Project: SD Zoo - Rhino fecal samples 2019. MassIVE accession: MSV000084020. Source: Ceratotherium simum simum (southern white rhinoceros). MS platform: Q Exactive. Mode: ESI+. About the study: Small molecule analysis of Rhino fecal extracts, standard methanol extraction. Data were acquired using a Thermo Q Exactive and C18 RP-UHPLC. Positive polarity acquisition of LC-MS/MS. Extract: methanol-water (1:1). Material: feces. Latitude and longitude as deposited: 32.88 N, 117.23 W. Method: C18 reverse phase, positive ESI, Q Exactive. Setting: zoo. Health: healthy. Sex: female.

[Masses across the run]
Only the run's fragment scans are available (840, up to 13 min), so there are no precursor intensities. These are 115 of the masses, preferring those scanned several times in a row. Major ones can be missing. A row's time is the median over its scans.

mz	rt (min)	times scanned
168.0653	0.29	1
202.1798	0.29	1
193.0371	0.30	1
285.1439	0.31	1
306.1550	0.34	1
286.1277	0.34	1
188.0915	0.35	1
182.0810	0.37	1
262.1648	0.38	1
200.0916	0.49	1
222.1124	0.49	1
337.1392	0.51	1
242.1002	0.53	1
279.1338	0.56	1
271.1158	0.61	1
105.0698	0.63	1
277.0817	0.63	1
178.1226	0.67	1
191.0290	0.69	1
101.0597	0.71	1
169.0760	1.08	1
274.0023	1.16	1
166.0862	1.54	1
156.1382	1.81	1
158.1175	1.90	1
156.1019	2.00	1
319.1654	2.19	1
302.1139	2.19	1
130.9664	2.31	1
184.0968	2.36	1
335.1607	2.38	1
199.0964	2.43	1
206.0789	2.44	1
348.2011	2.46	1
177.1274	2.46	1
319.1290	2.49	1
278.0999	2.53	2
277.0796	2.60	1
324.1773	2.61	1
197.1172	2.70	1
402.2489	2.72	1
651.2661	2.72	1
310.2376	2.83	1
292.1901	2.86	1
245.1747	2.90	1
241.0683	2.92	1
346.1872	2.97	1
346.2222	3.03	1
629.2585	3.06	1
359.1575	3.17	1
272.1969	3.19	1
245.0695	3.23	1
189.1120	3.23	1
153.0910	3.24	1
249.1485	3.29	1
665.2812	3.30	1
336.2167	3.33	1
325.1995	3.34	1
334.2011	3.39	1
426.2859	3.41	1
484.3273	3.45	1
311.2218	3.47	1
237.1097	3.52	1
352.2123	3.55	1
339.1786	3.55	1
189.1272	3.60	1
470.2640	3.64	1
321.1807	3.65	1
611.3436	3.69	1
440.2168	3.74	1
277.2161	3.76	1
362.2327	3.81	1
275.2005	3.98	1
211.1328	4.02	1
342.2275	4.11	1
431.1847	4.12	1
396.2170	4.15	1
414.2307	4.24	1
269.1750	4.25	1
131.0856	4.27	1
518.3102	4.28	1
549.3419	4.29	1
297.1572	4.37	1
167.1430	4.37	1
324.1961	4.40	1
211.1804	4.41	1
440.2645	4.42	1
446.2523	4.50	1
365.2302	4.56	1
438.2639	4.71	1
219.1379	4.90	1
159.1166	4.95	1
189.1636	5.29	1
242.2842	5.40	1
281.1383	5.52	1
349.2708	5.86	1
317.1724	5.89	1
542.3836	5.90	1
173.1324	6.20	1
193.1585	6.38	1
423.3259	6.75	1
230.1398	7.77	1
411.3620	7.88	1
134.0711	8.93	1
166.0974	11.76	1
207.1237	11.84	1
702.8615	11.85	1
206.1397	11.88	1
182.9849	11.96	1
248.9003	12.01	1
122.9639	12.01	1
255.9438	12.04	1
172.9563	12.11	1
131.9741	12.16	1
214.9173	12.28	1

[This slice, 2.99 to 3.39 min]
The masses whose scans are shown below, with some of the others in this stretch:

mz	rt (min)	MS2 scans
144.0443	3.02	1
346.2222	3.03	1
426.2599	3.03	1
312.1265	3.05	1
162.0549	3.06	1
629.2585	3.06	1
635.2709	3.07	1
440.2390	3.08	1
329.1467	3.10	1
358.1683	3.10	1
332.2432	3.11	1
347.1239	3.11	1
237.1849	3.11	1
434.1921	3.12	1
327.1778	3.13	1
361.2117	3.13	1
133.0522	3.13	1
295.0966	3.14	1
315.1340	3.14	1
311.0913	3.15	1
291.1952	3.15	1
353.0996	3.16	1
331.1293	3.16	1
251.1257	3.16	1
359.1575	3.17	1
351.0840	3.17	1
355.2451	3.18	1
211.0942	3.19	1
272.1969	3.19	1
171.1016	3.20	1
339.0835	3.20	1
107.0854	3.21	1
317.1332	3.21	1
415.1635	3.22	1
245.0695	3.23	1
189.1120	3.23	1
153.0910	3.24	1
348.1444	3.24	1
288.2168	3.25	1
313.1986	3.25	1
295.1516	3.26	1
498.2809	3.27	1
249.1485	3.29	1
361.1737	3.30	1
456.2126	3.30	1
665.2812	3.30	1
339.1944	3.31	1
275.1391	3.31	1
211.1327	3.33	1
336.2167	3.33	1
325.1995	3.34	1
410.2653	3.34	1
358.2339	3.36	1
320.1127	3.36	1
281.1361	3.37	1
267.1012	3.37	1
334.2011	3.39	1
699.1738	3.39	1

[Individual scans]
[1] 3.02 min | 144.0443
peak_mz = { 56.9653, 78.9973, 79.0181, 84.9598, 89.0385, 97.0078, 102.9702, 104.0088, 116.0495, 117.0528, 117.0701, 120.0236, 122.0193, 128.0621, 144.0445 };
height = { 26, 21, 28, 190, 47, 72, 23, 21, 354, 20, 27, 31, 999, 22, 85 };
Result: The ion is C9H6NO+. This ion alone may not settle the call. Much of the strong signal is not assigned to this ion.

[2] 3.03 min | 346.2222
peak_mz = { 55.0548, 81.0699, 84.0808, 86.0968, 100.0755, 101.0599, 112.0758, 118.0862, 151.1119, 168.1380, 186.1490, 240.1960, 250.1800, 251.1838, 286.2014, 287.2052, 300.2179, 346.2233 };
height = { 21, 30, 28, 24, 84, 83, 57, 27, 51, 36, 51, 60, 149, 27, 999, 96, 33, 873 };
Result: Ion C17H32NO6+, likely [M+H]+ of C17H31NO6; structure open. Confidence 0.73.
Annotated peaks: 346.2233 = C17H32NO6+ precursor | 286.2014 = C15H28NO4+ (C2H4O2 lost) | 250.1800 = C15H24NO2+ | 240.1960 = C14H26NO2+ | 186.1490 = C10H20NO2+ | 151.1119 = C10H15O+ | 112.0758 = C6H10NO+ | 101.0599 = C5H9O2+ | 100.0755 = C5H10NO+

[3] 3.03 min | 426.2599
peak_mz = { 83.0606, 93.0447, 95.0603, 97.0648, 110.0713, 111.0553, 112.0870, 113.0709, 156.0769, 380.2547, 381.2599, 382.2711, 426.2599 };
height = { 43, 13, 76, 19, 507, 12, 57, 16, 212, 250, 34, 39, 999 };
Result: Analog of 3-hydroxytetradecanoyl histidine (CCCCCCCCCCCC(O)CC(=O)NC(Cc1c[nH]cn1)C(=O)O); mass difference +43.9898, +CO2. That gives C21H35N3O6 ([M+H]+). The scaffold is a hypothesis.
Annotated peaks: 426.2599 = C21H36N3O6+ precursor | 382.2711 = C20H36N3O4+ (CO2 lost) | 380.2547 = C20H34N3O4+ (CH2O2 lost) | 156.0769 = C6H10N3O2+ | 112.0870 = C5H10N3+ | 111.0553 = C5H7N2O+ | 110.0713 = C5H8N3+ | 95.0603 = C5H7N2+ | 93.0447 = C5H5N2+ | 83.0606 = C4H7N2+

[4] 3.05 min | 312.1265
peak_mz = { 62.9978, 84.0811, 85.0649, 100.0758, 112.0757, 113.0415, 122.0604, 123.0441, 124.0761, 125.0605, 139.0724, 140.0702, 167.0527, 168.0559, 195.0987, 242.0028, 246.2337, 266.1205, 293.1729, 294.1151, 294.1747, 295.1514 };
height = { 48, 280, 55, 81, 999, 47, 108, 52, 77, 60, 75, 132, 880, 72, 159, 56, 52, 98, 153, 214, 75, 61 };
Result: The ion is C15H22NO4S+. Confidence 0.96.
Annotated peaks: 294.1151 = C15H20NO3S+ (H2O lost) | 266.1205 = C14H20NO2S+ (CH2O2 lost) | 167.0527 = C9H11OS+ | 140.0702 = C7H10NO2+ | 125.0605 = C7H9O2+ | 124.0761 = C7H10NO+ | 123.0441 = C7H7O2+ | 122.0604 = C7H8NO+ | 113.0415 = C6H9S+ | 112.0757 = C6H10NO+ | 100.0758 = C5H10NO+ | 85.0649 = C5H9O+ | 84.0811 = C5H10N+

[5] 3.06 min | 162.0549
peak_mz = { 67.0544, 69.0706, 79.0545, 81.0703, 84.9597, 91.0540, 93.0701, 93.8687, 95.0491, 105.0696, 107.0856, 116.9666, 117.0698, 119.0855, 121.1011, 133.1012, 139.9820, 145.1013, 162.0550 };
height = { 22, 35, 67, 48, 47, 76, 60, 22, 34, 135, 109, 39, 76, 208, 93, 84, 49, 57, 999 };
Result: Ion formula probably C9H8NO2+.

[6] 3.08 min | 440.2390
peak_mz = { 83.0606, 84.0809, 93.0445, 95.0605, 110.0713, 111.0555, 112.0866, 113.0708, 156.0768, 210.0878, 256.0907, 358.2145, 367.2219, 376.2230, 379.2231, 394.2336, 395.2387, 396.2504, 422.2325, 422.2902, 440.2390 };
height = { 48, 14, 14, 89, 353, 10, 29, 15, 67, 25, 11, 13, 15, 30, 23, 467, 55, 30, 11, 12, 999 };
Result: Ion C21H34N3O7+, likely [M+H]+ of C21H33N3O7; structure open. Confidence 0.85.
Annotated peaks: 440.2390 = C21H34N3O7+ precursor | 396.2504 = C20H34N3O5+ (CO2 lost) | 394.2336 = C20H32N3O5+ (CH2O2 lost) | 379.2231 = C20H31N2O5+ (CH3NO2 lost) | 376.2230 = C20H30N3O4+ (CH2O2 + H2O lost) | 210.0878 = C9H12N3O3+ | 156.0768 = C6H10N3O2+ | 112.0866 = C5H10N3+ | 110.0713 = C5H8N3+ | 95.0605 = C5H7N2+ | 83.0606 = C4H7N2+

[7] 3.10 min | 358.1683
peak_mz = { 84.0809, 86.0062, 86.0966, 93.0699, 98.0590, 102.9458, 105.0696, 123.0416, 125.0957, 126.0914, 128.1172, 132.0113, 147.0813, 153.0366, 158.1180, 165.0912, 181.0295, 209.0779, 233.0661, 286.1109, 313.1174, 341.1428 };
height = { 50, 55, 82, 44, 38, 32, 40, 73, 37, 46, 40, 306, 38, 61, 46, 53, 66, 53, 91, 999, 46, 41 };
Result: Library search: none. Candidate ion formulas, none certain: C17H28NO5S+ 0.46. Fragments with one fitting formula: 165.0912 C10H13O2+, 86.0966 C5H12N+, 84.0809 C5H10N+.

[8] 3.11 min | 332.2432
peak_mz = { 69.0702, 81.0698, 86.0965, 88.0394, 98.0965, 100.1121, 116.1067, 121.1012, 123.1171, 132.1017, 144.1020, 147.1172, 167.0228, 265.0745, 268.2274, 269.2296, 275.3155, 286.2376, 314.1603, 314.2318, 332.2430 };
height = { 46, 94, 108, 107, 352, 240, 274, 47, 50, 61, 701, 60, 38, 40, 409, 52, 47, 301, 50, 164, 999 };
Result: Ion C17H34NO5+, likely [M+H]+ of C17H33NO5; structure open. Confidence 0.98.
Annotated peaks: 332.2430 = C17H34NO5+ precursor | 314.2318 = C17H32NO4+ (H2O lost) | 286.2376 = C16H32NO3+ (CH2O2 lost) | 268.2274 = C16H30NO2+ (CH2O2 + H2O lost) | 147.1172 = C11H15+ | 144.1020 = C7H14NO2+ | 132.1017 = C6H14NO2+ | 123.1171 = C9H15+ | 121.1012 = C9H13+ | 116.1067 = C6H14NO+ | 100.1121 = C6H14N+ | 98.0965 = C6H12N+ | 88.0394 = C3H6NO2+ | 86.0965 = C5H12N+ | 81.0698 = C6H9+ | 69.0702 = C5H9+

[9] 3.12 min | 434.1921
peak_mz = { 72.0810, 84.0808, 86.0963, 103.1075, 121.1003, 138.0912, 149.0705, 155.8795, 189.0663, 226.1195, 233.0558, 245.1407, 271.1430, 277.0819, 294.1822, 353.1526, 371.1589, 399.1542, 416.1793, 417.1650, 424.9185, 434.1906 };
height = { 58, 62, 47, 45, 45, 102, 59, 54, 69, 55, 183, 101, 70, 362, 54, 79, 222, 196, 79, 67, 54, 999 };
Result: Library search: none. Formula: undetermined. Precursor loses NH3 to 417.1650, H2O + NH3 to 399.1542. Fragments with one fitting formula: 149.0705 C8H9N2O+, 138.0912 C8H12NO+, 86.0963 C5H12N+, 84.0808 C5H10N+, 72.0810 C4H10N+.

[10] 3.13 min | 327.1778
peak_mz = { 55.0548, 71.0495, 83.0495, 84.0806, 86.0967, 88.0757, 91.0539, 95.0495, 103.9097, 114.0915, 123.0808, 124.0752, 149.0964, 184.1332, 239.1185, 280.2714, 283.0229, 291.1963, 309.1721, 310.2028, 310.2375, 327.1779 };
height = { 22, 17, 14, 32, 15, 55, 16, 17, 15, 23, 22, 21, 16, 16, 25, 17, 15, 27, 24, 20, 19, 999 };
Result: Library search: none. Formula: undetermined. Fragments with one fitting formula: 149.0964 C10H13O+, 123.0808 C8H11O+, 114.0915 C6H12NO+, 95.0495 C6H7O+, 91.0539 C7H7+, 88.0757 C4H10NO+, 86.0967 C5H12N+, 84.0806 C5H10N+, 83.0495 C5H7O+, 71.0495 C4H7O+.

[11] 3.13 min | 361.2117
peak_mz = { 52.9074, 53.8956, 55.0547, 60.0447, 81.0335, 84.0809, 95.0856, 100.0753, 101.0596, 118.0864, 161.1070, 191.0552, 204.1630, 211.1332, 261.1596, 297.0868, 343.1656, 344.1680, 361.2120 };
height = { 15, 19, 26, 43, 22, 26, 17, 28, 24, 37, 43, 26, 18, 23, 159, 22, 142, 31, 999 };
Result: Ion formula probably C20H29N2O4+. This ion alone may not settle the call. Confidence 0.62.
Annotated peaks: 361.2120 = C20H29N2O4+ precursor | 261.1596 = C15H21N2O2+ | 211.1332 = C12H19O3+ | 204.1630 = C13H20N2+• | 161.1070 = C10H13N2+ | 118.0864 = C5H12NO2+ | 101.0596 = C5H9O2+ | 100.0753 = C5H10NO+ | 95.0856 = C7H11+ | 84.0809 = C5H10N+ | 81.0335 = C5H5O+ | 60.0447 = C2H6NO+ | 55.0547 = C4H7+

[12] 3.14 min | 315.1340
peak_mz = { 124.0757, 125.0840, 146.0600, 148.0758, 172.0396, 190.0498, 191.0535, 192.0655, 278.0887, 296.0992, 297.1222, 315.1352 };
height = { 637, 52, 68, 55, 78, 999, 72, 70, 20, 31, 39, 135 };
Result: Ion C17H19N2O4+, likely [M+H]+ of C17H18N2O4; structure open. Confidence 0.74.
Annotated peaks: 315.1352 = C17H19N2O4+ precursor | 192.0655 = C10H10NO3+ | 190.0498 = C10H8NO3+ | 172.0396 = C10H6NO2+ | 148.0758 = C9H10NO+ | 146.0600 = C9H8NO+ | 124.0757 = C7H10NO+

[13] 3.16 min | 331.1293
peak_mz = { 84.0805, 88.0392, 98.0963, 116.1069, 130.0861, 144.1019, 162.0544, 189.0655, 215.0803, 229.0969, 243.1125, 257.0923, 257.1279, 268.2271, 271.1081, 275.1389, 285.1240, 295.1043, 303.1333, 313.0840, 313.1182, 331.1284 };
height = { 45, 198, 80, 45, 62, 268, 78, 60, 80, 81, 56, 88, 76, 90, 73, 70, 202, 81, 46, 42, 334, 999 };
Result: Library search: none. Candidate ion formulas, none certain: C17H19N2O5+ 0.80. If right, neutral C17H18N2O5, [M+H]+. Under C17H19N2O5+: fragments: 313.1182 C17H17N2O4+, 303.1333 C16H19N2O4+, 285.1240 C16H17N2O3+, 275.1389 C15H19N2O3+, 271.1081 C15H15N2O3+, 257.1279 C15H17N2O2+, 257.0923 C14H13N2O3+, 243.1125 C14H15N2O2+, 229.0969 C13H13N2O2+, 189.0655 C10H9N2O2+, 162.0544 C9H8NO2+, 144.1019 C7H14NO2+, 130.0861 C6H12NO2+, 98.0963 C6H12N+, 88.0392 C3H6NO2+, 84.0805 C5H10N+. Precursor loses H2O to 313.1182, CH2O2 to 285.1240, C2H4O2 to 271.1081, C2H2O3 to 257.1279.

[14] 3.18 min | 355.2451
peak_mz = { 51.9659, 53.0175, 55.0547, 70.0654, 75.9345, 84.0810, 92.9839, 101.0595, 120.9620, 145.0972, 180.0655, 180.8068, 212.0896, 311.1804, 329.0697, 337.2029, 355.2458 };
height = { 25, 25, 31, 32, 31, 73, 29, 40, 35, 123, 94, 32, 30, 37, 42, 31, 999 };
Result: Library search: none. Formula: undetermined. Fragments with one fitting formula: 145.0972 C6H13N2O2+, 101.0595 C5H9O2+, 84.0810 C5H10N+, 70.0654 C4H8N+, 55.0547 C4H7+.

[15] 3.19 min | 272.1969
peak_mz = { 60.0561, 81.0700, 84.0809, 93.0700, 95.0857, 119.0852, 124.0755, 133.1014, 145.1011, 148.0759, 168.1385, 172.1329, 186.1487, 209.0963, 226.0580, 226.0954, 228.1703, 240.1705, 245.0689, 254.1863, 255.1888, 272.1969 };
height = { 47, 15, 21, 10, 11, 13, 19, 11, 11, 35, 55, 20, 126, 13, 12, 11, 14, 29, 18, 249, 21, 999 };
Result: Formula C13H25N3O3 ([M+H]+), rings plus double bonds: 3. No structure assigned.
Annotated peaks: 272.1969 = C13H26N3O3+ precursor | 254.1863 = C13H24N3O2+ (H2O lost) | 240.1705 = C12H22N3O2+ (CH4O lost) | 228.1703 = C11H22N3O2+ (C2H4O lost) | 186.1487 = C10H20NO2+ (C3H6N2O lost) | 172.1329 = C9H18NO2+ | 168.1385 = C10H18NO+ | 148.0759 = C9H10NO+ | 145.1011 = C11H13+ | 133.1014 = C10H13+ | 124.0755 = C7H10NO+ | 119.0852 = C9H11+ | 95.0857 = C7H11+ | 93.0700 = C7H9+ | 84.0809 = C5H10N+ | 81.0700 = C6H9+

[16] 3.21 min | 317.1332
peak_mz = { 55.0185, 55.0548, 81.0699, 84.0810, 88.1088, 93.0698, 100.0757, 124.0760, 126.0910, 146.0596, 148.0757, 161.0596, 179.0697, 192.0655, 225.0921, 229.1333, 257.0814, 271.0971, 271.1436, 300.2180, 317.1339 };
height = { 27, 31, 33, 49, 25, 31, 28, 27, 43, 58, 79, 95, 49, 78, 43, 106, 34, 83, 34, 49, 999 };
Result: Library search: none. Formula: undetermined. Fragments with one fitting formula: 146.0596 C9H8NO+, 126.0910 C7H12NO+, 124.0760 C7H10NO+, 100.0757 C5H10NO+, 93.0698 C7H9+, 84.0810 C5H10N+, 81.0699 C6H9+.

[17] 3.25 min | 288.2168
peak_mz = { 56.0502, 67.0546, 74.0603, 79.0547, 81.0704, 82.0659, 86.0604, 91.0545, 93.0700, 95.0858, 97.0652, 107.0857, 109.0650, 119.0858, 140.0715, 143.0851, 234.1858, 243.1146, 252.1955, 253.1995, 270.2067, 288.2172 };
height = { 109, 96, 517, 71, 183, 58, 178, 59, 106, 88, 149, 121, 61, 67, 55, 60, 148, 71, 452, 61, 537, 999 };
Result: The ion is C15H30NO4+. Confidence 1.00.
Annotated peaks: 288.2172 = C15H30NO4+ precursor | 270.2067 = C15H28NO3+ (H2O lost) | 252.1955 = C15H26NO2+ (2 H2O lost) | 234.1858 = C15H24NO+ (3 H2O lost) | 143.0851 = C11H11+ | 140.0715 = C7H10NO2+ | 119.0858 = C9H11+ | 109.0650 = C7H9O+ | 107.0857 = C8H11+ | 97.0652 = C6H9O+ | 95.0858 = C7H11+ | 93.0700 = C7H9+ | 91.0545 = C7H7+ | 86.0604 = C4H8NO+ | 82.0659 = C5H8N+ | 81.0704 = C6H9+ | 79.0547 = C6H7+ | 74.0603 = C3H8NO+ | 67.0546 = C5H7+ | 56.0502 = C3H6N+

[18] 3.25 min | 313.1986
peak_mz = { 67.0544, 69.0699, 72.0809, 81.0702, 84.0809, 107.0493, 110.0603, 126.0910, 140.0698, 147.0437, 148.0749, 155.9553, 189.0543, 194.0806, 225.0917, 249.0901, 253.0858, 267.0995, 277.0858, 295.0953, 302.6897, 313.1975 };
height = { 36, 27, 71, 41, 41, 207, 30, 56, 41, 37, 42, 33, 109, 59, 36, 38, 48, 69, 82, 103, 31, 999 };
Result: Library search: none. Formula: undetermined. Fragments with one fitting formula: 126.0910 C7H12NO+, 110.0603 C6H8NO+, 107.0493 C7H7O+, 84.0809 C5H10N+, 81.0702 C6H9+, 72.0809 C4H10N+, 69.0699 C5H9+, 67.0544 C5H7+.

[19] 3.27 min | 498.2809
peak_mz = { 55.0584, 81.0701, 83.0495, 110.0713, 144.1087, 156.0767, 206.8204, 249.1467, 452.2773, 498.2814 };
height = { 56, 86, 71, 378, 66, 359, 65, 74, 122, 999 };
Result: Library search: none. Formula: undetermined. Fragments with one fitting formula: 156.0767 C6H10N3O2+, 110.0713 C5H8N3+, 83.0495 C5H7O+, 81.0701 C6H9+.

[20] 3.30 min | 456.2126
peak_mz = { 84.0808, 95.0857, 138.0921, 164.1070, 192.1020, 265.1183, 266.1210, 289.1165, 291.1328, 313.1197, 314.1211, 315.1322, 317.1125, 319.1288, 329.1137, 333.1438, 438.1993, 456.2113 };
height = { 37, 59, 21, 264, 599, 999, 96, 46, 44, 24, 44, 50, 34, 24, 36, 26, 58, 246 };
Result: The ion is C24H30N3O6+. Confidence 0.96.
Annotated peaks: 456.2113 = C24H30N3O6+ precursor | 265.1183 = C13H17N2O4+ | 192.1020 = C11H14NO2+ | 164.1070 = C10H14NO+ | 95.0857 = C7H11+

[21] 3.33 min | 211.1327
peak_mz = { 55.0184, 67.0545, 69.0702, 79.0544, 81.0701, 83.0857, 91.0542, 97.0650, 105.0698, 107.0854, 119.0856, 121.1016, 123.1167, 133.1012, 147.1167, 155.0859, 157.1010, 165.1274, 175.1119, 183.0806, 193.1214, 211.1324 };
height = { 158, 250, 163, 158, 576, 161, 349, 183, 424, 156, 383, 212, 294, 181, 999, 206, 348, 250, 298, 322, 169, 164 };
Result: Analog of FA 12:2;O2; mass difference -18.0106, -H2O. That gives C12H19O3+. Treat the relationship as a lead only.
Annotated peaks: 211.1324 = C12H19O3+ precursor | 193.1214 = C12H17O2+ (H2O lost) | 175.1119 = C12H15O+ (2 H2O lost) | 165.1274 = C11H17O+ (CH2O2 lost) | 157.1010 = C12H13+ (3 H2O lost) | 147.1167 = C11H15+ (CH2O2 + H2O lost) | 133.1012 = C10H13+ (C2H6O3 lost) | 123.1167 = C9H15+ (C3H4O3 lost) | 121.1016 = C9H13+ (C3H6O3 lost) | 119.0856 = C9H11+ (C3H8O3 lost) | 107.0854 = C8H11+ | 105.0698 = C8H9+ | 97.0650 = C6H9O+ | 91.0542 = C7H7+ | 83.0857 = C6H11+ | 81.0701 = C6H9+ | 79.0544 = C6H7+ | 69.0702 = C5H9+ | 67.0545 = C5H7+ | 55.0184 = C3H3O+

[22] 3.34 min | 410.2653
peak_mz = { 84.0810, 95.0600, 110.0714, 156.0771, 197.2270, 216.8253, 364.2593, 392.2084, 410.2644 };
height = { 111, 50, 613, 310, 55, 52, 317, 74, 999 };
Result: Ion C21H36N3O5+, likely [M+H]+ of C21H35N3O5; structure open. Confidence 0.94.
Annotated peaks: 410.2644 = C21H36N3O5+ precursor | 364.2593 = C20H34N3O3+ (CH2O2 lost) | 197.2270 = C14H29+ | 156.0771 = C6H10N3O2+ | 110.0714 = C5H8N3+ | 95.0600 = C5H7N2+ | 84.0810 = C5H10N+
Possible structures for C21H35N3O5 [M+H]+ (probability): O=C(O)CCCCCCCCCCCCCC(=O)NC(Cc1cnc[nH]1)C(=O)O (in silico) (0.21) | not listed (0.79)

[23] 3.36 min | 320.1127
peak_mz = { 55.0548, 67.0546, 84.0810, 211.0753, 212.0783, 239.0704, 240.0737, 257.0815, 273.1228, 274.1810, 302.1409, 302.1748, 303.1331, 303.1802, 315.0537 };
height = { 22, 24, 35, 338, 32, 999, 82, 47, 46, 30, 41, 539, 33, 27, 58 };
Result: Ion C16H18NO6+, likely [M+NH4]+ of C16H14O6; structure open. Confidence 0.94.
Annotated peaks: 257.0815 = C15H13O4+ (CH5NO2 lost) | 239.0704 = C15H11O3+ | 211.0753 = C14H11O2+

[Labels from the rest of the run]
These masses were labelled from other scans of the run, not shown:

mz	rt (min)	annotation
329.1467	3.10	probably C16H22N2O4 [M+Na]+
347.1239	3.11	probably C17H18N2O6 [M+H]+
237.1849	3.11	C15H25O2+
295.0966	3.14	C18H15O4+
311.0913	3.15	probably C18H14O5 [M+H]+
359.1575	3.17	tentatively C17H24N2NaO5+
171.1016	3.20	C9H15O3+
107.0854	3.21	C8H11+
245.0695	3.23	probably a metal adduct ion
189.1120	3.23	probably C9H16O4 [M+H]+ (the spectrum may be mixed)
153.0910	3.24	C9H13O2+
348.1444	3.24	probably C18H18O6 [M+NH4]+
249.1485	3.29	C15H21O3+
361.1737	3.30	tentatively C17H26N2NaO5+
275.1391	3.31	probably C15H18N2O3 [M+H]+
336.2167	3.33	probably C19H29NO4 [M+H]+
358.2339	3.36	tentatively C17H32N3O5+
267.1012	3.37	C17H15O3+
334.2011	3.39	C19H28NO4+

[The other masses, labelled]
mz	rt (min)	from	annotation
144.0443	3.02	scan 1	probably C9H6NO+ (the spectrum may be mixed)
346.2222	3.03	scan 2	probably C17H31NO6 [M+H]+
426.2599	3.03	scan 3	probably C21H35N3O6 [M+H]+
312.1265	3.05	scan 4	C15H22NO4S+
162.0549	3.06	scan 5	tentatively C9H8NO2+
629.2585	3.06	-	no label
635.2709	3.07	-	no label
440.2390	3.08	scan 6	probably C21H33N3O7 [M+H]+
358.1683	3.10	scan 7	no label
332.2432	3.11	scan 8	probably C17H33NO5 [M+H]+
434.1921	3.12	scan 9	no label
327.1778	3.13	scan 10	no label
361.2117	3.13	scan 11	tentatively C20H29N2O4+
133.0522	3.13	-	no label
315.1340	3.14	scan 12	probably C17H18N2O4 [M+H]+
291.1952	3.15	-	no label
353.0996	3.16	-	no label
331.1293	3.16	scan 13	no label
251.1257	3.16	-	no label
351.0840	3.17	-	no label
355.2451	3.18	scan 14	no label
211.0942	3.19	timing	probably [M+Na]+ of the molecule that gives 189.1120 (C9H16O4)
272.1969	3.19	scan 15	probably C13H25N3O3 [M+H]+
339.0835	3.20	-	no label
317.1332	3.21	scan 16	no label
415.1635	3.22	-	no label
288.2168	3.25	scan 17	C15H30NO4+
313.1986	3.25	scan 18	no label
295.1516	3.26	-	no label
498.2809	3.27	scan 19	no label
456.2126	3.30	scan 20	C24H30N3O6+
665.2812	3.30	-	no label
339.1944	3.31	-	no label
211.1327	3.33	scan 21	C12H19O3+
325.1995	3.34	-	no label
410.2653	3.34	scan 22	probably C21H35N3O5 [M+H]+
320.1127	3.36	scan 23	probably C16H14O6 [M+NH4]+
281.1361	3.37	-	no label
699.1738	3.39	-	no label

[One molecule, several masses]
- At 3.23 min, 2 masses probably come from one molecule, C9H16O4: 189.1120 [M+H]+ and 211.0942 [M+Na]+.